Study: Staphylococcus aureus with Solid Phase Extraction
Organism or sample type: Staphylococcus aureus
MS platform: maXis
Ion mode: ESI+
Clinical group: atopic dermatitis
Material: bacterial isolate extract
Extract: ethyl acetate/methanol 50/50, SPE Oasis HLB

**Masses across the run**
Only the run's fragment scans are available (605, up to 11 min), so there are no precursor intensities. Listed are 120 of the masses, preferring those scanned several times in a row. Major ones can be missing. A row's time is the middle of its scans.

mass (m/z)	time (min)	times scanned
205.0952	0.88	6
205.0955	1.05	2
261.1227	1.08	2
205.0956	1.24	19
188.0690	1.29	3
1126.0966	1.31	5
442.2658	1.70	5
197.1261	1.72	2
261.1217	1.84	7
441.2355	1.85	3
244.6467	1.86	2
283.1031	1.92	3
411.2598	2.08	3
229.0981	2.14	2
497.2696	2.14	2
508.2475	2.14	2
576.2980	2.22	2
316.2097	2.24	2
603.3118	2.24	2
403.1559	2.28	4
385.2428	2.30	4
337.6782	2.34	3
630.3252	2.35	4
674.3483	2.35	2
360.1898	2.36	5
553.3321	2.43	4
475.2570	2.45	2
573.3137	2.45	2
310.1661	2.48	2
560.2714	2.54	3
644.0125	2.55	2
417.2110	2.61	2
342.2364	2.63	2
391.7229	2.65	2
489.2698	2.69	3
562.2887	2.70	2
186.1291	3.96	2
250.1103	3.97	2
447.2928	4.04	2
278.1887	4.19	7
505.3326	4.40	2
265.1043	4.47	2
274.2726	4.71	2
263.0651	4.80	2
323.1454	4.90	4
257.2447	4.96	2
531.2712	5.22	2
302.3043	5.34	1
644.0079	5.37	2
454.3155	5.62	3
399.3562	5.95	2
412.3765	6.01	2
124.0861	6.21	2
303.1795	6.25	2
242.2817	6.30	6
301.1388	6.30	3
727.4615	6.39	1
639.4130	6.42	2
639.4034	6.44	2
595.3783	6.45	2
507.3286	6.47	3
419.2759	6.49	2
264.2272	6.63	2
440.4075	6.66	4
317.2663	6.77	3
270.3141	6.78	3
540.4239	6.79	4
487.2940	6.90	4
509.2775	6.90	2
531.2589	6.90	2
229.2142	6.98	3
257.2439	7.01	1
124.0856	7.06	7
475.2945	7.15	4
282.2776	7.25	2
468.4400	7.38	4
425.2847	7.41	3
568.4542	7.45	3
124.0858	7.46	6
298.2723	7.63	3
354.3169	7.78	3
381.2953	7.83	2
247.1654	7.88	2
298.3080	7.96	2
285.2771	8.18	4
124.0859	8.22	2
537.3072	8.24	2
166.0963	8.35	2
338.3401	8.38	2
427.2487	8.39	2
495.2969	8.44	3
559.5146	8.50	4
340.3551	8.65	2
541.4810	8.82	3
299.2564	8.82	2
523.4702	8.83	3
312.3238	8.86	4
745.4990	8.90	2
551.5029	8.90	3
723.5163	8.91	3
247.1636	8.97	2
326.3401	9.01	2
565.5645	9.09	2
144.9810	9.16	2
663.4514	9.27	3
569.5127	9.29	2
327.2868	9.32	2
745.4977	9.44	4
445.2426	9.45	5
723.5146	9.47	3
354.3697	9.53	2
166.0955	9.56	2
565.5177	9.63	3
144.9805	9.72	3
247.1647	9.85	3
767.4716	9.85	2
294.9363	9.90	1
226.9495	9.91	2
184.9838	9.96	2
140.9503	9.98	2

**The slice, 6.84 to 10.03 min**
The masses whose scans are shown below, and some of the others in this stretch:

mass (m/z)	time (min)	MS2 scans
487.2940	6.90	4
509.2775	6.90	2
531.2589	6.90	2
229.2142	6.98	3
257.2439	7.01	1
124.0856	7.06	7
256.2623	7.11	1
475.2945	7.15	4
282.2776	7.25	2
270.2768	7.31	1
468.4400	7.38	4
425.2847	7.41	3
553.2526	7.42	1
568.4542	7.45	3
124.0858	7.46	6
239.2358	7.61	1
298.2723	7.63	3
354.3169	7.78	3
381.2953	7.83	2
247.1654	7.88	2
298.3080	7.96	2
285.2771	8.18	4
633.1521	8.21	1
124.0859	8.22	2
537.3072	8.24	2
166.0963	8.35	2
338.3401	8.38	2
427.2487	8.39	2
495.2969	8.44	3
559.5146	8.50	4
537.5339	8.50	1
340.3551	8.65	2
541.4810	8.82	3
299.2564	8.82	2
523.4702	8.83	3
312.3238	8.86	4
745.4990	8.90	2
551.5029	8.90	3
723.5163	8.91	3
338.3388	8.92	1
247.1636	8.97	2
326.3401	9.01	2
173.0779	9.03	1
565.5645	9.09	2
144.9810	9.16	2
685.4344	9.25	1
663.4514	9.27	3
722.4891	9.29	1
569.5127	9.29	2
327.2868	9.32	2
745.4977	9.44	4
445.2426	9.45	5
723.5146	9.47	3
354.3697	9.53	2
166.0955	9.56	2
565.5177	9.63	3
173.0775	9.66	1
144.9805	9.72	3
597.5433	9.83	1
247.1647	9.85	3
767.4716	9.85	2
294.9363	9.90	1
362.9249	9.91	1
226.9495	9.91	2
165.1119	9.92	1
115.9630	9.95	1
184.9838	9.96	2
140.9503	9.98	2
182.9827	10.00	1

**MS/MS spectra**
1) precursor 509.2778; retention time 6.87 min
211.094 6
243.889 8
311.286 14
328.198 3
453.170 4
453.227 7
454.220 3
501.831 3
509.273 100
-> Ion formula probably C29H43NaO4P+. This ion alone may not settle the call.

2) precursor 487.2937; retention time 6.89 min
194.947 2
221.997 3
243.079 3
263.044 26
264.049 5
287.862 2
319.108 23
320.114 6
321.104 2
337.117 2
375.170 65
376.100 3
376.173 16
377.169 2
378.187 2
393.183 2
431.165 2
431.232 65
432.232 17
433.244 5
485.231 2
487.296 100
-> [M+H]+ of C29H43O4P; best candidate, uncertain: CC(C)(C)c1cc2c(c(C(C)(C)C)c1)OP(=O)(O)Oc1c(cc(C(C)(C)C)cc1C(C)(C)C)C2. Confidence 0.56.
Assigned peaks: m/z 487.296 C29H44O4P+ (precursor) | m/z 433.244 C25H38O4P+ | m/z 431.232 C25H36O4P+ | m/z 375.170 C21H28O4P+ | m/z 319.108 C17H20O4P+ | m/z 263.044 C13H12O4P+
Structure candidates for C29H43O4P [M+H]+, most likely first: CC(C)(C)c1cc2c(c(C(C)(C)C)c1)OP(=O)(O)Oc1c(cc(C(C)(C)C)cc1C(C)(C)C)C2: 0.56 | COP1(=O)Oc2c(cc(C(C)(C)C)cc2C(C)(C)C)-c2cc(C(C)(C)C)cc(C(C)(C)C)c2O1: 0.03 | CC(C)(C)c1cc(C(C)(C)C)c2cc1Cc1cc(c(C(C)(C)C)cc1C(C)(C)C)OP(=O)(O)O2: 0.03 | not listed: 0.38

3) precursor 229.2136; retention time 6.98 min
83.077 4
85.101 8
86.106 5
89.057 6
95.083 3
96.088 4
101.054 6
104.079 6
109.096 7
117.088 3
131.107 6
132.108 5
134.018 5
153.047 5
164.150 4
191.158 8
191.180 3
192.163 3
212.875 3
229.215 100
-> Ion formula C14H29O2+; adduct and structure open. A better scan would help confirm this.

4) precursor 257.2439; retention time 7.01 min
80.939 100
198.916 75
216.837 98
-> Ion formula probably C16H33O2+. A better scan would help confirm this.

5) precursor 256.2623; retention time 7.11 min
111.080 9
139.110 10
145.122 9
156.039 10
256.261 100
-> Ion formula probably C16H34NO+. Confidence 0.51.
Assigned peaks: m/z 256.261 C16H34NO+ (precursor) | m/z 139.110 C9H15O+ | m/z 111.080 C7H11O+

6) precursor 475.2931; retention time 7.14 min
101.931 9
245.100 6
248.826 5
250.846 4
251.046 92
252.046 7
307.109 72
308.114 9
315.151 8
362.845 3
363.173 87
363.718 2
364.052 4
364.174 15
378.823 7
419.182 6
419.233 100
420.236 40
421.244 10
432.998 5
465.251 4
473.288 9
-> [M+H]+ of C28H43O4P; best candidate, uncertain: bis(2,4-ditert-butylphenyl) hydrogen phosphate, CC(C)(C)c1ccc(OP(=O)(O)Oc2ccc(C(C)(C)C)cc2C(C)(C)C)c(C(C)(C)C)c1. Confidence 0.56.
Assigned peaks: m/z 421.244 C24H38O4P+ | m/z 419.233 C24H36O4P+ | m/z 363.173 C20H28O4P+ | m/z 307.109 C16H20O4P+
Structure candidates for C28H43O4P [M+H]+, most likely first: bis(2,4-ditert-butylphenyl) hydrogen phosphate, CC(C)(C)c1ccc(OP(=O)(O)Oc2ccc(C(C)(C)C)cc2C(C)(C)C)c(C(C)(C)C)c1: 0.56 | not listed: 0.44

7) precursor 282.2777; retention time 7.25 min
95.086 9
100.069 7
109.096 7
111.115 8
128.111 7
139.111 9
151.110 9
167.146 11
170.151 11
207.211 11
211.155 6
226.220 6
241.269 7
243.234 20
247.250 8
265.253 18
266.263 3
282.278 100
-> Ion formula probably C18H36NO+. A better scan would help confirm this.

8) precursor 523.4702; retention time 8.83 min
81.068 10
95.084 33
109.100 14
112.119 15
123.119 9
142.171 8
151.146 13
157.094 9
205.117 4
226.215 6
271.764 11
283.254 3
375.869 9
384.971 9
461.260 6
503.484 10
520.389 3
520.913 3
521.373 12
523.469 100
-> Ion formula probably C33H63O4+. This ion alone may not settle the call.

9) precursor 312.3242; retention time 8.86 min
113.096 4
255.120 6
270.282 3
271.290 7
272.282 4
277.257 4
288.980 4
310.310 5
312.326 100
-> Ion formula probably C20H42NO+. A better scan would help confirm this.

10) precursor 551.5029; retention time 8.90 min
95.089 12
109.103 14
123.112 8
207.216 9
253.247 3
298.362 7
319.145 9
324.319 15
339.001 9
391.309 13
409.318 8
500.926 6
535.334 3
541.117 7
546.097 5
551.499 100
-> Ion formula probably C35H67O4+. A better scan would help confirm this.

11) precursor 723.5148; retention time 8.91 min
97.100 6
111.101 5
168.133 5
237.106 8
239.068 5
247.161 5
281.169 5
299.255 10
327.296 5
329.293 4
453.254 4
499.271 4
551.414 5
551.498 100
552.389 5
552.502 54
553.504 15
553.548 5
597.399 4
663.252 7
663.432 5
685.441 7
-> C38H76O10P+; most likely C38H75O10P as [M+H]+. No structure assigned. Confidence 0.96.
Assigned peaks: m/z 299.255 C18H35O3+ | m/z 97.100 C7H13+

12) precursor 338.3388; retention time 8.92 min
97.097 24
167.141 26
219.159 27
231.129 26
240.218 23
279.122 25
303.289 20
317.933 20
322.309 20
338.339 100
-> Ion formula probably C22H44NO+. A better scan would help confirm this.

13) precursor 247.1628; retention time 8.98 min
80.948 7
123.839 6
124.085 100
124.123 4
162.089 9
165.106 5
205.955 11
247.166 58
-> Ion formula probably C12H19N6+. A better scan would help confirm this. Much of the strong signal is not assigned to this ion.

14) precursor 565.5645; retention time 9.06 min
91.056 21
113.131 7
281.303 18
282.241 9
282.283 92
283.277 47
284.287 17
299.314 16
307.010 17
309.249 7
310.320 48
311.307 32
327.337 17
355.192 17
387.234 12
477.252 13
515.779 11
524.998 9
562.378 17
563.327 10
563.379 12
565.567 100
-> Ion formula C36H73N2O2+; adduct and structure open. A better scan would help confirm this. Much of the strong signal is not assigned to this ion.

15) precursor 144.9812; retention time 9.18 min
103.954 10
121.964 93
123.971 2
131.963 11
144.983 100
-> Reads as inorganic or metal-containing ion. Confidence 0.80.

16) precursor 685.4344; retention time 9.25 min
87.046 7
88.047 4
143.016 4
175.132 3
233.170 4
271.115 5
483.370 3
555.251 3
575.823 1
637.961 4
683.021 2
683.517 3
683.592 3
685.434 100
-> Ion formula C42H63NaO4P+; adduct and structure open. This ion alone may not settle the call.

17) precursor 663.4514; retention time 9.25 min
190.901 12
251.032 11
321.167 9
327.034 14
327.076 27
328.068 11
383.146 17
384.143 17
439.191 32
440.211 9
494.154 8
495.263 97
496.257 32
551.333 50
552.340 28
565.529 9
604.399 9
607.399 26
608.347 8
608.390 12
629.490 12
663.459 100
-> C42H64O4P+; most likely C42H63O4P as [M+H]+. No structure assigned.

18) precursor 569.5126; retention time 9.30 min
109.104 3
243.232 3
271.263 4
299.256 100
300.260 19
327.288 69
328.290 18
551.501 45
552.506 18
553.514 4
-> Ion formula probably C35H69O5+.
Assigned peaks: m/z 551.501 C35H67O4+ | m/z 327.288 C20H39O3+ | m/z 299.256 C18H35O3+ | m/z 271.263 C17H35O2+

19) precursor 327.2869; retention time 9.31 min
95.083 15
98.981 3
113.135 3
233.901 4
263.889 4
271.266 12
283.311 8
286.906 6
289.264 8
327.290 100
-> Ion formula probably C20H39O3+. May be an in-source fragment.

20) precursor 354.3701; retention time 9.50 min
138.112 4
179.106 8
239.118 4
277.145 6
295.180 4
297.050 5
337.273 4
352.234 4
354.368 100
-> Ion formula probably C23H48NO+. A better scan would help confirm this.

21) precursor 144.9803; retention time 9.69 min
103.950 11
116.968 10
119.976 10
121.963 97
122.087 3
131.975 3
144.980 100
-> Ion formula probably C2H7ClO3P+. A better scan would help confirm this. Much of the strong signal is not assigned to this ion.

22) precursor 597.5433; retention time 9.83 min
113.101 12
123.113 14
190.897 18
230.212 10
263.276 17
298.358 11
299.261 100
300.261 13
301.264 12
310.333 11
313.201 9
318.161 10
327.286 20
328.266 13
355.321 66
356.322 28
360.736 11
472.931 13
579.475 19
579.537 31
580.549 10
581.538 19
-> Ion formula C37H73O5+; adduct and structure open. Much of the strong signal is not assigned to this ion.

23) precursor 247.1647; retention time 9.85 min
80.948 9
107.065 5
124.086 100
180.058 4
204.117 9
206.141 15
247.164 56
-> Ion formula probably C12H19N6+. A better scan would help confirm this. Confidence 0.90.
Assigned peaks: m/z 247.164 C12H19N6+ (precursor) | m/z 206.141 C10H16N5+ | m/z 124.086 C6H10N3+

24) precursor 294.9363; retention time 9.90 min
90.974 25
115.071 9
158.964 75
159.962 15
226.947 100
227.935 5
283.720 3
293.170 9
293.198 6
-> Reads as salt cluster ion. A better scan would help confirm this. Confidence 0.94.

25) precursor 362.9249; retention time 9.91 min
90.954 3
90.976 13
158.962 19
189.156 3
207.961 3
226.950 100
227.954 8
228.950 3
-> Reads as salt cluster ion. Confidence 0.80.

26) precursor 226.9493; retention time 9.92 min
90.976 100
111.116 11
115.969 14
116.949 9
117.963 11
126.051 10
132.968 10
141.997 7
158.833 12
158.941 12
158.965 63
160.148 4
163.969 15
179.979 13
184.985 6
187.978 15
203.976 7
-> Reads as salt cluster ion. Confidence 0.80.

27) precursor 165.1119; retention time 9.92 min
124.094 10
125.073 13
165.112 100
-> Ion formula probably C8H13N4+. A better scan would help confirm this.

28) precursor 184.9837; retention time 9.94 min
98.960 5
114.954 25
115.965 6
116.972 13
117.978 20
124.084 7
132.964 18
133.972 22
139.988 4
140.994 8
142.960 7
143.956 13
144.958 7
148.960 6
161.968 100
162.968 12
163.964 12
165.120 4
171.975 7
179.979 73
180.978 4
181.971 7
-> Reads as inorganic or metal-containing ion. Confidence 0.80.

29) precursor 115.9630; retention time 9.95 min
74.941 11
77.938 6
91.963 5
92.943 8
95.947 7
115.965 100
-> Reads as inorganic or metal-containing ion. A better scan would help confirm this. Confidence 0.73.

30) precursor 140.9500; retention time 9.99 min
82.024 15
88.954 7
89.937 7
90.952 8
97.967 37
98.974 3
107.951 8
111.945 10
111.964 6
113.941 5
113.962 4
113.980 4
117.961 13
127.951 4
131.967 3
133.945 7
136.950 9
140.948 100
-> Reads as inorganic or metal-containing ion. A better scan would help confirm this. Confidence 0.73.

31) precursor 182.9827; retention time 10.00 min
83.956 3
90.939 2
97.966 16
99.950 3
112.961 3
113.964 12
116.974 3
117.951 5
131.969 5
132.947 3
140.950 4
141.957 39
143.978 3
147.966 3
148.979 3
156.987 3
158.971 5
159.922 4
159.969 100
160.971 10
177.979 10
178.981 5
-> Reads as inorganic or metal-containing ion. Confidence 0.80.

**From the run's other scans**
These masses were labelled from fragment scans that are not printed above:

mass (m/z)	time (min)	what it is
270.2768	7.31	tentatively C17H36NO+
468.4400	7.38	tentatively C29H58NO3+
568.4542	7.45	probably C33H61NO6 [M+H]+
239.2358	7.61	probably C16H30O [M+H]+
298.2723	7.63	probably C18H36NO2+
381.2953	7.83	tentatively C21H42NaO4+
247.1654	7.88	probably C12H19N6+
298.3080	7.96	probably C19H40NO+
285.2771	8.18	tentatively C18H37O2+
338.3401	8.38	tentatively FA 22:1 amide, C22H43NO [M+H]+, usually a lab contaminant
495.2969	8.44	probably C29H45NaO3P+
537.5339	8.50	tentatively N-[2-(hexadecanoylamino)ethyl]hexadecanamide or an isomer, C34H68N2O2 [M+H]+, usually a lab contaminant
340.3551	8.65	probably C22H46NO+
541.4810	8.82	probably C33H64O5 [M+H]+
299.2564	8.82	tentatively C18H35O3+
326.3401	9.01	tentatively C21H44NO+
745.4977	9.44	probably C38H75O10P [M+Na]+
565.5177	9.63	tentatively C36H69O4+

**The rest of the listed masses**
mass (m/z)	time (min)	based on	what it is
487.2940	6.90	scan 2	tentatively CC(C)(C)c1cc2c(c(C(C)(C)C)c1)OP(=O)(O)Oc1c(cc(C(C)(C)C)cc1C(C)(C)C)C2, C29H43O4P [M+H]+, usually a lab contaminant
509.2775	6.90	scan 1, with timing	probably [M+Na]+ of the molecule that gives 487.2940 (C29H43O4P), usually a lab contaminant
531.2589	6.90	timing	probably [M+2Na-H]+ of the molecule that gives 487.2940 (C29H43O4P), usually a lab contaminant
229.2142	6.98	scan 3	probably C14H29O2+
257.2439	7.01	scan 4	tentatively C16H33O2+
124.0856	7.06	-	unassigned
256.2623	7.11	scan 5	tentatively C16H34NO+
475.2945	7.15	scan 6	tentatively bis(2,4-ditert-butylphenyl) hydrogen phosphate, C28H43O4P [M+H]+, usually a lab contaminant
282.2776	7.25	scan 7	tentatively C18H36NO+
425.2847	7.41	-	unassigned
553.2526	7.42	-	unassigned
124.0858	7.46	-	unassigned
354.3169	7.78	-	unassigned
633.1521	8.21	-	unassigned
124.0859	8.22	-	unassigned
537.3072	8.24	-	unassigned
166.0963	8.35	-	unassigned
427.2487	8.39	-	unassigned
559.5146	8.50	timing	probably [M+Na]+ of the molecule that gives 537.5339 (tentatively N-[2-(hexadecanoylamino)ethyl]hexadecanamide or an isomer), usually a lab contaminant
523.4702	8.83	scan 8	tentatively C33H63O4+
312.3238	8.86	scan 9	tentatively C20H42NO+
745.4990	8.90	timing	probably [M+Na]+ of the molecule that gives 723.5163 (C38H75O10P)
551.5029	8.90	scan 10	tentatively C35H67O4+
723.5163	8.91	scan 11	probably C38H75O10P [M+H]+
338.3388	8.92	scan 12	tentatively C22H44NO+
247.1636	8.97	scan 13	tentatively C12H19N6+ (the spectrum may be mixed)
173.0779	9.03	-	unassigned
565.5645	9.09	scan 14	probably C36H73N2O2+ (the spectrum may be mixed)
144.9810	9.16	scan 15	probably an inorganic or metal-containing ion
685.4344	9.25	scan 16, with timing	probably [M+Na]+ of the molecule that gives 663.4514 (C42H63O4P)
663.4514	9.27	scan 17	probably C42H63O4P [M+H]+
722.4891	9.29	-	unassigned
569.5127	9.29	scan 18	tentatively C35H69O5+
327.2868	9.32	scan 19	tentatively C20H39O3+
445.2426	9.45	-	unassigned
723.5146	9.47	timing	probably [M+H]+ of the molecule that gives 745.4977 (C38H75O10P)
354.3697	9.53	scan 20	tentatively C23H48NO+
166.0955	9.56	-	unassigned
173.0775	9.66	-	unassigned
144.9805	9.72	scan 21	tentatively C2H7ClO3P+ (the spectrum may be mixed)
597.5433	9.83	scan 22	probably C37H73O5+ (the spectrum may be mixed)
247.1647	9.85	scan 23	tentatively C12H19N6+
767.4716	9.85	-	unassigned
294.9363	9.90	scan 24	probably a salt cluster ion
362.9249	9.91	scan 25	probably a salt cluster ion
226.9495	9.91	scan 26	probably a salt cluster ion
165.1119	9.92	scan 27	tentatively C8H13N4+
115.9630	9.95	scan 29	probably an inorganic or metal-containing ion
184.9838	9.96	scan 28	probably an inorganic or metal-containing ion
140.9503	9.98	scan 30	probably an inorganic or metal-containing ion
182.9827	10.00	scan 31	probably an inorganic or metal-containing ion

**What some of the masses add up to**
- At 6.90 min, 3 masses probably come from one molecule, tentatively CC(C)(C)c1cc2c(c(C(C)(C)C)c1)OP(=O)(O)Oc1c(cc(C(C)(C)C)cc1C(C)(C)C)C2 (C29H43O4P), usually a lab contaminant: 487.2940 [M+H]+, 509.2775 [M+Na]+ and 531.2589 [M+2Na-H]+.
- At 8.50 min, 2 masses probably come from one molecule, tentatively N-[2-(hexadecanoylamino)ethyl]hexadecanamide or an isomer (C34H68N2O2), usually a lab contaminant: 537.5339 [M+H]+ and 559.5146 [M+Na]+.
- At 8.91 min, 2 masses probably come from one molecule, C38H75O10P: 723.5163 [M+H]+ and 745.4990 [M+Na]+.
- At 9.27 min, 2 masses probably come from one molecule, C42H63O4P: 663.4514 [M+H]+ and 685.4344 [M+Na]+.
- At 9.44 min, 2 masses probably come from one molecule, C38H75O10P: 745.4977 [M+Na]+ and 723.5146 [M+H]+.